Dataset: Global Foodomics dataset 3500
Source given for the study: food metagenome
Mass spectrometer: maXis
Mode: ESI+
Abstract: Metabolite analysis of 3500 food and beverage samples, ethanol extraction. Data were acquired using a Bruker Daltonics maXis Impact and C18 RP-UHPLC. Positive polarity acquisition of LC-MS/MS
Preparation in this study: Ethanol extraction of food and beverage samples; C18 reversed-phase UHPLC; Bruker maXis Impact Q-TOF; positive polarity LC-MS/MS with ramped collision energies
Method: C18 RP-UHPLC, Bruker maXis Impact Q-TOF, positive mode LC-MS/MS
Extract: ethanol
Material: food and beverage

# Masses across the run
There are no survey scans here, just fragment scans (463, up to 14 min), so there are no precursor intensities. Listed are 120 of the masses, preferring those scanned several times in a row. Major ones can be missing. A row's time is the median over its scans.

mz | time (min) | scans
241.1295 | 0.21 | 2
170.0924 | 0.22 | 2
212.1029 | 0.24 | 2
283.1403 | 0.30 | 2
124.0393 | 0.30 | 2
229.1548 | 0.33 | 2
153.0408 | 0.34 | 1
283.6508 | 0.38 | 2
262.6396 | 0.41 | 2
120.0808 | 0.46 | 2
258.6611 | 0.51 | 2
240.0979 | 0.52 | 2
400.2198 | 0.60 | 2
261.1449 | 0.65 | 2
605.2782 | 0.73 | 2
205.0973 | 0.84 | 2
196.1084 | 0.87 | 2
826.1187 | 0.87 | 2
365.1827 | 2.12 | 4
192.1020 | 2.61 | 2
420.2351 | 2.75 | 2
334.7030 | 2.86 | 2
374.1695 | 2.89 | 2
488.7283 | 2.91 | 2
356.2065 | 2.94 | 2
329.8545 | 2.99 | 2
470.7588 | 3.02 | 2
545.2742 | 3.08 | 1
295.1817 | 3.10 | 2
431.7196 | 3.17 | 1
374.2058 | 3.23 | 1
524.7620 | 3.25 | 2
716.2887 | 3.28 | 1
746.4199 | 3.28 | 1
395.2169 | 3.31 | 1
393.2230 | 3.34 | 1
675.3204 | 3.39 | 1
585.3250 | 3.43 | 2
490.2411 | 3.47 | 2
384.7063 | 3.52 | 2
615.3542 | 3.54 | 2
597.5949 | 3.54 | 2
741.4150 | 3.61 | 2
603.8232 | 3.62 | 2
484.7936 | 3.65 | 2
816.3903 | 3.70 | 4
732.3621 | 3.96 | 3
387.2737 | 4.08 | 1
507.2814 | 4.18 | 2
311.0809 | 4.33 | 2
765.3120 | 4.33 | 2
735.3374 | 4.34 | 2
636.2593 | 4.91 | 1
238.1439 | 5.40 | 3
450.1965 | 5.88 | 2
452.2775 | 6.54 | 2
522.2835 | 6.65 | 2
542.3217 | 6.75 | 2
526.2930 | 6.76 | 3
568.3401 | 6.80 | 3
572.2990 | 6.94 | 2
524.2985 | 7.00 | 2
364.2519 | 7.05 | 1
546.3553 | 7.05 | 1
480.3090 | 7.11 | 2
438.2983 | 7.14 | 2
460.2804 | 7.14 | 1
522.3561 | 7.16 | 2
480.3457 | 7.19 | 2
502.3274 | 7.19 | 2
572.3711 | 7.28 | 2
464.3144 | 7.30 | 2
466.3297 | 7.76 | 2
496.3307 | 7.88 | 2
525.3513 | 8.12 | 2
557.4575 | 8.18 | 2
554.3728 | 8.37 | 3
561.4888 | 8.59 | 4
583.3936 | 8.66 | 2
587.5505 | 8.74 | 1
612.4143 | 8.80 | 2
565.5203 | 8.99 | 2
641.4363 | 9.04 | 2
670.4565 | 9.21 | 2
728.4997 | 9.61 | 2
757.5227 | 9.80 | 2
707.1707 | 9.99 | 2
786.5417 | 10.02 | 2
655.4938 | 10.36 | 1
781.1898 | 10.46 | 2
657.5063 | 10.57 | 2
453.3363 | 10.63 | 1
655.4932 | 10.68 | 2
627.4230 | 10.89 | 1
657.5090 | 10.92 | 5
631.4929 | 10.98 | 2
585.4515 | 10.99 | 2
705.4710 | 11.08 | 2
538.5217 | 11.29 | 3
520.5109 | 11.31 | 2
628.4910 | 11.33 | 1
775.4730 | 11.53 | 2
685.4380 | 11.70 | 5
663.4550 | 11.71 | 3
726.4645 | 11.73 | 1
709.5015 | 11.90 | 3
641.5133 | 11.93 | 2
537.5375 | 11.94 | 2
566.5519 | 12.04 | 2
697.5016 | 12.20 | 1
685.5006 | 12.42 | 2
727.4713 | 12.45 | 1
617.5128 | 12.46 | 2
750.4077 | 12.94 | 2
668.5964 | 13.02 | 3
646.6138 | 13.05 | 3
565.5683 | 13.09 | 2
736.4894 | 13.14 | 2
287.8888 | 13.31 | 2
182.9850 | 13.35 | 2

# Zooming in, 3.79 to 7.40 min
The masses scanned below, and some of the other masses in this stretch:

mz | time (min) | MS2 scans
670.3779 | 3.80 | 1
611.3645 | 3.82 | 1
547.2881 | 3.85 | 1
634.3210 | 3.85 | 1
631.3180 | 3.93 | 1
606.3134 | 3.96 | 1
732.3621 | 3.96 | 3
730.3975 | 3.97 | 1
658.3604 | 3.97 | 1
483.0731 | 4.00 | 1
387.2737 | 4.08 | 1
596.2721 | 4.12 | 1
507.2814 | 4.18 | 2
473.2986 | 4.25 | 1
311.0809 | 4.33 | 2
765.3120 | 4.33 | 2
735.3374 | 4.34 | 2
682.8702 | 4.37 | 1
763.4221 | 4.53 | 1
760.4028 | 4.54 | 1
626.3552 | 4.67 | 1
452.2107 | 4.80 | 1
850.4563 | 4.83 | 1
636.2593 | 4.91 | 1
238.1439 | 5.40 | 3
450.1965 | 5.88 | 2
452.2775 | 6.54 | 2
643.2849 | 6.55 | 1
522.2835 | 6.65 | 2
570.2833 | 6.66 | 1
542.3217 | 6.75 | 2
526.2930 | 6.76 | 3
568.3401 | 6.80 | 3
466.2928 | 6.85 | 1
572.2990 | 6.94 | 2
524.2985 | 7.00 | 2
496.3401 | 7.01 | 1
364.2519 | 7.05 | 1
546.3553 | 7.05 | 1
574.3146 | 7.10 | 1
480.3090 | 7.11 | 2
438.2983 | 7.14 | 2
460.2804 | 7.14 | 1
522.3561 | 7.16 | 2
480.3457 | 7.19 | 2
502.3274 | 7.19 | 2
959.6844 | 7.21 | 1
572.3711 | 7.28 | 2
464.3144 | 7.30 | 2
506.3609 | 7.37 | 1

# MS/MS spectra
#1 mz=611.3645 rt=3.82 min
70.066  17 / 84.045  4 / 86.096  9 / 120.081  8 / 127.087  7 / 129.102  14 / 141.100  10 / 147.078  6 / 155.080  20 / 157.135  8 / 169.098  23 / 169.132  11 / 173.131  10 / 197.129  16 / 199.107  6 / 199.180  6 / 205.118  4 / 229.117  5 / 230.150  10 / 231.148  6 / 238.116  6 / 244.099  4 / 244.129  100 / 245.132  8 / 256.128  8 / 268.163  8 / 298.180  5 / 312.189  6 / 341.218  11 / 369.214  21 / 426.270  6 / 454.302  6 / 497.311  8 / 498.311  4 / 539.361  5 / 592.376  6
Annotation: Low-mass fragments fit 127.087 C6H11N2O+, 120.081 C8H10N+, 86.096 C5H12N+, 70.066 C4H8N+. Possible markers: 70.066 (proline immonium). No formula scored well. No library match.

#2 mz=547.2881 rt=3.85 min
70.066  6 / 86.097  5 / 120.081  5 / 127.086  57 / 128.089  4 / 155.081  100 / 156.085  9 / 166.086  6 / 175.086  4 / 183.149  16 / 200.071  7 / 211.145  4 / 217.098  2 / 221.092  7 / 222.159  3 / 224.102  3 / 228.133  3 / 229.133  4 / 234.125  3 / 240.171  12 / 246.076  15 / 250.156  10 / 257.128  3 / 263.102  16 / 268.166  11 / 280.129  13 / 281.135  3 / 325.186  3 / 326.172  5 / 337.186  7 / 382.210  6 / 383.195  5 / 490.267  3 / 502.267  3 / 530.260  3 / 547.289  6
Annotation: Likely formula C26H38N6O7 ([M+H]+, ion C26H39N6O7+). Class: Polypeptides.
Structure candidates for C26H38N6O7 [M+H]+, most likely first: CC(C)CC(NC(=O)C1CCCN1C(=O)CN)C(=O)NC(CC(N)=O)C(=O)NC(Cc1ccccc1)C(=O)O (in silico), p=0.15; other, p=0.85
Annotated peaks: 547.289 = precursor; 337.186 = C16H25N4O4+; 326.172 = C15H24N3O5+; 280.129 = C13H18N3O4+; 268.166 = C13H22N3O3+; 263.102 = C13H15N2O4+; 250.156 = C13H20N3O2+; 240.171 = C12H22N3O2+; 229.133 = C14H17N2O+; 221.092 = C11H13N2O3+; 200.071 = C12H10NO2+; 183.149 = C10H19N2O+; 166.086 = C9H12NO2+; 155.081 = C7H11N2O2+; 127.086 = C6H11N2O+; 120.081 = C8H10N+; 86.097 = C5H12N+

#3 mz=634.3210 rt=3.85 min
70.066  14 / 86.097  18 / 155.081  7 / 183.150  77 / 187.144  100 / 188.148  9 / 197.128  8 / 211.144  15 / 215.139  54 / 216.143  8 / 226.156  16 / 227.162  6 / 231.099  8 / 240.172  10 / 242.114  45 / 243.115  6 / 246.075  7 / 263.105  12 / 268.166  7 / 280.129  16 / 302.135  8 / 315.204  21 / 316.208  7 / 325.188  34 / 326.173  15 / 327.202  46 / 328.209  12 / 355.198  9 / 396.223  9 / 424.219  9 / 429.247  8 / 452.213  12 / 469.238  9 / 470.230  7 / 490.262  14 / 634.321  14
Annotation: Low-mass fragments fit 86.097 C5H12N+, 70.066 C4H8N+. Possible markers: 86.097 (leucine or isoleucine immonium). No formula scored well. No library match.

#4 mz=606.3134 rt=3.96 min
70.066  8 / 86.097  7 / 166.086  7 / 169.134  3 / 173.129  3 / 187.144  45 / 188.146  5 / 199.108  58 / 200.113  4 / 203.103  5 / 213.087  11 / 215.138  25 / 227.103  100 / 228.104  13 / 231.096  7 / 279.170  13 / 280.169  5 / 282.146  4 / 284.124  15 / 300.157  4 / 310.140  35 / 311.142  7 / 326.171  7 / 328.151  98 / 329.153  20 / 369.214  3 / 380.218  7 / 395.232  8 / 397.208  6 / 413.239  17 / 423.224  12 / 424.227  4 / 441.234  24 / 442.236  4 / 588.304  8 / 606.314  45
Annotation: Likely formula C29H43N5O9 ([M+H]+, ion C29H44N5O9+).
Structure candidates for C29H43N5O9 [M+H]+, most likely first: CCC(C)C(NC(=O)C(NC(=O)C(CCC(=O)O)NC(=O)C1CCCN1)C(C)O)C(=O)NC(Cc1ccccc1)C(=O)O (in silico), p=0.11; CC(C)CC(NC(=O)C(NC(=O)C(CCC(=O)O)NC(=O)C1CCCN1)C(C)O)C(=O)NC(Cc1ccccc1)C(=O)O (in silico), p=0.05; other, p=0.84
Annotated peaks: 606.314 = precursor; 588.304 = C29H42N5O8+ (H2O lost); 441.234 = C20H33N4O7+; 423.224 = C20H31N4O6+; 413.239 = C19H33N4O6+; 397.208 = C18H29N4O6+; 395.232 = C24H31N2O3+; 380.218 = C19H30N3O5+; 328.151 = C14H22N3O6+; 326.171 = C15H24N3O5+; 310.140 = C14H20N3O5+; 284.124 = C12H18N3O5+; 280.169 = C19H22NO+; 279.170 = C15H23N2O3+; 227.103 = C10H15N2O4+; 215.138 = C10H19N2O3+; 213.087 = C9H13N2O4+; 203.103 = C8H15N2O4+; 199.108 = C9H15N2O3+; 187.144 = C9H19N2O2+; 166.086 = C9H12NO2+; 86.097 = C5H12N+; 70.066 = C4H8N+

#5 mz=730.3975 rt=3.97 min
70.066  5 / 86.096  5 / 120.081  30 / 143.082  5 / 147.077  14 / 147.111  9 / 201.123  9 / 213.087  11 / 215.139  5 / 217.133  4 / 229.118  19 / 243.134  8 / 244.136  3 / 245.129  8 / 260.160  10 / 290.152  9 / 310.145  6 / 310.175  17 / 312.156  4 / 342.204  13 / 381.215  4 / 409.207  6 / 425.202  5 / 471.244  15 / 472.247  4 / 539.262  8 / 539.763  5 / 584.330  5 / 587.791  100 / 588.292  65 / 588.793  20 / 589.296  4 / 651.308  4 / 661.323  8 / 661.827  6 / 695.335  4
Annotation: Low-mass fragments fit 120.081 C8H10N+, 86.096 C5H12N+. Possible markers: 120.081 (phenylalanine immonium). No formula scored well. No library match.

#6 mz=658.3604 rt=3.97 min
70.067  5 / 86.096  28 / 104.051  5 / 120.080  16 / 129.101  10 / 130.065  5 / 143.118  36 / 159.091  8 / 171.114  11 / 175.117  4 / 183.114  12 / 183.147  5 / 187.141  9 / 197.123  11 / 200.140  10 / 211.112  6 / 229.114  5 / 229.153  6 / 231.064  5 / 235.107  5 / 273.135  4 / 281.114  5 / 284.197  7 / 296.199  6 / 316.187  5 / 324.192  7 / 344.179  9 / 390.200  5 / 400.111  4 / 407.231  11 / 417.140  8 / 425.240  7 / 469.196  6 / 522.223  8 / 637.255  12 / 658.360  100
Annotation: Low-mass fragments fit 143.118 C7H15N2O+, 130.065 C9H8N+, 86.096 C5H12N+. Possible markers: 86.096 (leucine or isoleucine immonium). No formula scored well. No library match.

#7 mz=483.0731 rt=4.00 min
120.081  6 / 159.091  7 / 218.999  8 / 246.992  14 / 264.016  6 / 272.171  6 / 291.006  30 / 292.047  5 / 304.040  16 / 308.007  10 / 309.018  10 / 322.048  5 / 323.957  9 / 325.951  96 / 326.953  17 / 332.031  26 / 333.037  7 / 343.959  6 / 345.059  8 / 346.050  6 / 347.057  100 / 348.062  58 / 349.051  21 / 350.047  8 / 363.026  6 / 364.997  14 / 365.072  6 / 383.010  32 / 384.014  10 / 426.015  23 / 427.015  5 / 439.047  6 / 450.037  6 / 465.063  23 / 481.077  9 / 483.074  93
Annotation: Precursor loses H2O to 465.063. Low-mass fragments fit 159.091 C10H11N2+, 120.081 C8H10N+. No formula scored well. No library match.

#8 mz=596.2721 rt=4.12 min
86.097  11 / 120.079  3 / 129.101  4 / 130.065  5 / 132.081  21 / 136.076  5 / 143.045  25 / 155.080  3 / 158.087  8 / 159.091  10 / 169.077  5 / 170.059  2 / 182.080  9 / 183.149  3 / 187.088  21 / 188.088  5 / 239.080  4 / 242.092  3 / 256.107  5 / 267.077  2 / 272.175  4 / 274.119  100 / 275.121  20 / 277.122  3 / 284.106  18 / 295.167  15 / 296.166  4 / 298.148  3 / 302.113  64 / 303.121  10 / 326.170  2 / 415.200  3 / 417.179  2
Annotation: Best ion formula, uncertain: C30H38N5O8+.
Annotated peaks: 302.113 = C15H16N3O4+; 295.167 = C18H21N3O+•; 274.119 = C14H16N3O3+; 256.107 = C14H14N3O2+; 159.091 = C10H11N2+; 143.045 = C5H7N2O3+; 136.076 = C8H10NO+; 132.081 = C9H10N+; 130.065 = C9H8N+; 86.097 = C5H12N+

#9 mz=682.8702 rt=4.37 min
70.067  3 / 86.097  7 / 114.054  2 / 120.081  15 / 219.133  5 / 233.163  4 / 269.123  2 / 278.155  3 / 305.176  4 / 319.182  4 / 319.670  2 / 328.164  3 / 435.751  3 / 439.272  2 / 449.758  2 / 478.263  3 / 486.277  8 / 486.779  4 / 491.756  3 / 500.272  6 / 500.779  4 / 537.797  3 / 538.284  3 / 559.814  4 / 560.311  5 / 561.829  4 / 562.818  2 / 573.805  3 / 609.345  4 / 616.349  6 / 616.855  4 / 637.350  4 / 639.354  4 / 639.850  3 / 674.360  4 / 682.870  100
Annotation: Low-mass fragments fit 120.081 C8H10N+, 114.054 C5H8NO2+, 86.097 C5H12N+. Possible markers: 120.081 (phenylalanine immonium), 86.097 (leucine or isoleucine immonium). No formula scored well. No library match.

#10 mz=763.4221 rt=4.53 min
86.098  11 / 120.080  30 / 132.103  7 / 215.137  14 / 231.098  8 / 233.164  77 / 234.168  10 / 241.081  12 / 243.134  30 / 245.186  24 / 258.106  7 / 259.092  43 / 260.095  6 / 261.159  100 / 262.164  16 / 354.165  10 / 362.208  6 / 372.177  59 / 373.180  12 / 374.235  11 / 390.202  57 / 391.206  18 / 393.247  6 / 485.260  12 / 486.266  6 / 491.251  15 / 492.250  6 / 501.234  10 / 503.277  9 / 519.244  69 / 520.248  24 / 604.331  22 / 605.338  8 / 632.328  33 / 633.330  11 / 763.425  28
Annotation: Likely formula C37H58N6O11 ([M+H]+, ion C37H59N6O11+). Class: Carboxylic acids and derivatives.
Annotated peaks: 763.425 = precursor; 632.328 = C31H46N5O9+; 605.338 = C27H49N4O11+; 519.244 = C25H35N4O8+; 503.277 = C27H39N2O7+; 486.266 = C19H40N3O11+; 485.260 = C22H37N4O8+; 390.202 = C20H28N3O5+; 372.177 = C16H26N3O7+; 362.208 = C19H28N3O4+; 354.165 = C16H24N3O6+; 261.159 = C15H21N2O2+; 259.092 = C10H15N2O6+; 245.186 = C12H25N2O3+; 243.134 = C11H19N2O4+; 241.081 = C8H11N5O4+•; 233.164 = C14H21N2O+; 231.098 = C9H15N2O5+; 132.103 = C6H14NO2+; 120.080 = C8H10N+

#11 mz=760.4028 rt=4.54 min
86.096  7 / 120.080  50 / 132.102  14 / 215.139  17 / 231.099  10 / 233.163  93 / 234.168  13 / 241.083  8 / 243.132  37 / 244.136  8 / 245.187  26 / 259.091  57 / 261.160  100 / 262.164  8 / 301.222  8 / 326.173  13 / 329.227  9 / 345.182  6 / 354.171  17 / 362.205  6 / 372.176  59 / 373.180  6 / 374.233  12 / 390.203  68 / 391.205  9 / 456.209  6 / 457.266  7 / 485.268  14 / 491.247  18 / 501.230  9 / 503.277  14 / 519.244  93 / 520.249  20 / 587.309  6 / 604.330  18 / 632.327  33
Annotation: Low-mass fragments fit 132.102 C6H14NO2+, 120.080 C8H10N+, 86.096 C5H12N+. Possible markers: 120.080 (phenylalanine immonium). No formula scored well. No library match.

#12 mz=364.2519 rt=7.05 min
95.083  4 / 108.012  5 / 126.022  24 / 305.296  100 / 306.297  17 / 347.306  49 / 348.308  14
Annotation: The ion is C18H38NO4S+. A better scan would help confirm this. Some main peaks are unassigned, so the spectrum may be mixed.

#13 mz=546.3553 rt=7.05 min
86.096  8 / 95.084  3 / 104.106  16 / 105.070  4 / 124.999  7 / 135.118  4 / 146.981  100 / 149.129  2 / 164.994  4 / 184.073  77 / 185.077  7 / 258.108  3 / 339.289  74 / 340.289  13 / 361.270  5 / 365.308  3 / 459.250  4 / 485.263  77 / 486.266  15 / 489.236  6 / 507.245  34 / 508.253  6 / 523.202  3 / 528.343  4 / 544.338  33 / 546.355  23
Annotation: The ion is C28H53NO7P+.

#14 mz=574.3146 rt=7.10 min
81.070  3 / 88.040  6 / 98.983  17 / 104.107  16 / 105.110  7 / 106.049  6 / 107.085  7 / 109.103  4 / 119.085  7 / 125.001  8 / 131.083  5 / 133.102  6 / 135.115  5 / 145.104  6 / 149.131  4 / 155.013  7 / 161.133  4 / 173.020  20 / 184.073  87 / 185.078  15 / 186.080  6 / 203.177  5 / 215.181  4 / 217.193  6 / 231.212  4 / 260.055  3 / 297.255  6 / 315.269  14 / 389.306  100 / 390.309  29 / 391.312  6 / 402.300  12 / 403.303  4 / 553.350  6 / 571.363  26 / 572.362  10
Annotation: Tentatively the lipid LPS 22:4 (C28H48NO9P, [M+H]+).
Annotated peaks: 402.300 = C25H40NO3+; 389.306 = C25H41O3+; 315.269 = C22H35O+; 184.073 = C5H15NO4P+; 173.020 = C3H10O6P+; 161.133 = C12H17+; 133.102 = C10H13+; 125.001 = C2H6O4P+; 119.085 = C9H11+; 107.085 = C8H11+; 106.049 = C3H8NO3+; 104.107 = C5H14NO+; 98.983 = H4O4P+; 88.040 = C3H6NO2+

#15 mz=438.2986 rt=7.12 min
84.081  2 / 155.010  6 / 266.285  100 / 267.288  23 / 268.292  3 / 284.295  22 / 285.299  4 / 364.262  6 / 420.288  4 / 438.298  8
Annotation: Lipid LPE O-16:1 (C21H44NO6P, [M+H]+), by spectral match.
Annotated peaks: 438.298 = precursor; 420.288 = C21H43NO5P+ (H2O lost); 364.262 = C18H39NO4P+ (C3H6O2 lost); 284.295 = C18H38NO+; 266.285 = C18H36N+; 155.010 = C3H8O5P+; 84.081 = C5H10N+

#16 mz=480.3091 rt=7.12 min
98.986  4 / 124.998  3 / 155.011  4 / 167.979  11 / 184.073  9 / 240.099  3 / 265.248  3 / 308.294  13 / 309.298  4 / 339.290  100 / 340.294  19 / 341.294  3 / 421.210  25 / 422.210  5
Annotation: The ion is C23H47NO7P+. A better scan would help confirm this.
Annotated peaks: 339.290 = C21H39O3+; 308.294 = C20H38NO+; 184.073 = C5H15NO4P+; 155.011 = C3H8O5P+

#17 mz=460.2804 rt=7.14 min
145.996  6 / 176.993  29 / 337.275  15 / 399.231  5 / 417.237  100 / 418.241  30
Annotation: Elutes with scan 15, and the two masses fit one molecule, C21H44NO6P, as [M+H]+ there and [M+Na]+ here. Tentatively the lipid LPE O-16:1 (C21H44NO6P, [M+Na]+).
Annotated peaks: 417.237 = C19H39NaO6P+ (C2H5N lost); 176.993 = C3H7NaO5P+

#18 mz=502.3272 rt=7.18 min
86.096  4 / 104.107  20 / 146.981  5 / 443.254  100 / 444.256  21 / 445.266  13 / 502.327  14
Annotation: Level 3: C24H50NO6P | [M+Na]+ | LPC O-16:1 or isomer.
Annotated peaks: 502.327 = precursor; 443.254 = C21H41NaO6P+ (C3H9N lost); 146.981 = C2H5NaO4P+; 104.107 = C5H14NO+; 86.096 = C5H12N+

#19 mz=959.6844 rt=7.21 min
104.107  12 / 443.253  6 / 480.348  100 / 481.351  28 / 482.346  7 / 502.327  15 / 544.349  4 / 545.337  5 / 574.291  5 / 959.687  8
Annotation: Appears at about the same time as scan 18, and together they fit one molecule, C24H50NO6P, as [M+Na]+ there and [2M+H]+ here. That would make the ion C48H101N2O12P2+.
Annotated peaks: 959.687 = precursor; 574.291 = C24H50NO10P2+; 545.337 = C25H55O8P2+; 502.327 = C26H49NO6P+; 482.346 = C27H48NO6+; 480.348 = C31H46NO3+; 104.107 = C5H14NO+

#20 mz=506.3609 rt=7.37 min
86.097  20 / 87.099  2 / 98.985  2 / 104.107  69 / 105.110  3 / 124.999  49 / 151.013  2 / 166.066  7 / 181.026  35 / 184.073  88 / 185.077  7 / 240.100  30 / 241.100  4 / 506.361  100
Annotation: Tentatively the lipid LPC O-18:2 (C26H52NO6P, [M+H]+).
Annotated peaks: 506.361 = precursor; 241.100 = C12H18O3P+; 240.100 = C8H19NO5P+; 184.073 = C5H15NO4P+; 181.026 = C5H10O5P+; 166.066 = C12H8N+; 124.999 = C2H6O4P+; 104.107 = C5H14NO+

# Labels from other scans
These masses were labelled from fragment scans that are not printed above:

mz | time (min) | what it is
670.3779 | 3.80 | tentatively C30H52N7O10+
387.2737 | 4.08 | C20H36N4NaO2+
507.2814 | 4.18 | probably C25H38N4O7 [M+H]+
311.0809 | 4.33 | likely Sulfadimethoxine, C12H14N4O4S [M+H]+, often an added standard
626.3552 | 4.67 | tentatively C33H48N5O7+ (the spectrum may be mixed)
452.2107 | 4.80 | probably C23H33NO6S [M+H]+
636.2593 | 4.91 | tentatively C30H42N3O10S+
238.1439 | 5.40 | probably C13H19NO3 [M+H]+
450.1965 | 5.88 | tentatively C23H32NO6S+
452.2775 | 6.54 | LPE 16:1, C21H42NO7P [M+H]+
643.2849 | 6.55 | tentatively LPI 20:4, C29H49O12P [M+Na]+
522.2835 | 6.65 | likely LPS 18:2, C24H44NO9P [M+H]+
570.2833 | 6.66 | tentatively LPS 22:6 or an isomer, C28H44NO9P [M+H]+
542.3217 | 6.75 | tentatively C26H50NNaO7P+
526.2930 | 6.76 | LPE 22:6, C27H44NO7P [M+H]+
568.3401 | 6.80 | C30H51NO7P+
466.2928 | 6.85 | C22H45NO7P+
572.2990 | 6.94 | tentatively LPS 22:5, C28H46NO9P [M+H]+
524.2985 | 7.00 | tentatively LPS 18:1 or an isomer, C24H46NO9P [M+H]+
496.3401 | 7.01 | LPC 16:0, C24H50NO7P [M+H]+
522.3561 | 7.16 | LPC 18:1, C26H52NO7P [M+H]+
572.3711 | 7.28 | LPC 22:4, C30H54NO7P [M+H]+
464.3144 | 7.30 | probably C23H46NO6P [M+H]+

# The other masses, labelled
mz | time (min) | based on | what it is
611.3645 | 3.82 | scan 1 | unlabelled
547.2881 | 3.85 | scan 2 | probably C26H38N6O7 [M+H]+
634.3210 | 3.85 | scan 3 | unlabelled
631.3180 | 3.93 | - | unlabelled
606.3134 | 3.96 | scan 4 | probably C29H43N5O9 [M+H]+
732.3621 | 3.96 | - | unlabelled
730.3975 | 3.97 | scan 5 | unlabelled
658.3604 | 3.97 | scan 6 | unlabelled
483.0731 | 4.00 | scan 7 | unlabelled
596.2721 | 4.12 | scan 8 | tentatively C30H38N5O8+
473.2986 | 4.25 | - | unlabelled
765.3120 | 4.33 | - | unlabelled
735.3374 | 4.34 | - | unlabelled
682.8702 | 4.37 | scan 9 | unlabelled
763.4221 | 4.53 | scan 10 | probably C37H58N6O11 [M+H]+
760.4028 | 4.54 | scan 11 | unlabelled
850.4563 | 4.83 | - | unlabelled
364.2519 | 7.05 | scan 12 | probably C18H38NO4S+ (the spectrum may be mixed)
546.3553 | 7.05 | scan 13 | probably C28H53NO7P+
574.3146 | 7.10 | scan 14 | tentatively LPS 22:4, C28H48NO9P [M+H]+
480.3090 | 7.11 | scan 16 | probably C23H47NO7P+
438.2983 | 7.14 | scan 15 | putatively LPE O-16:1, C21H44NO6P [M+H]+
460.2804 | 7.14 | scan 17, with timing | probably [M+Na]+ of the molecule that gives 438.2983 (putatively LPE O-16:1)
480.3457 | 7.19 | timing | probably [M+H]+ of the molecule that gives 502.3274 (tentatively LPC O-16:1 or an isomer)
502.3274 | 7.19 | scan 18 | tentatively LPC O-16:1 or an isomer, C24H50NO6P [M+Na]+
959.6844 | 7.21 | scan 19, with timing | probably [2M+H]+ of the molecule that gives 502.3274 (tentatively LPC O-16:1 or an isomer)
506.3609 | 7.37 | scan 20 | tentatively LPC O-18:2, C26H52NO6P [M+H]+

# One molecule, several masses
- At 7.14 min, 2 masses probably come from one molecule, putatively LPE O-16:1 (C21H44NO6P): 438.2983 [M+H]+ and 460.2804 [M+Na]+.
- At 7.19 min, 3 masses probably come from one molecule, tentatively LPC O-16:1 or an isomer (C24H50NO6P): 502.3274 [M+Na]+, 480.3457 [M+H]+ and 959.6844 [2M+H]+.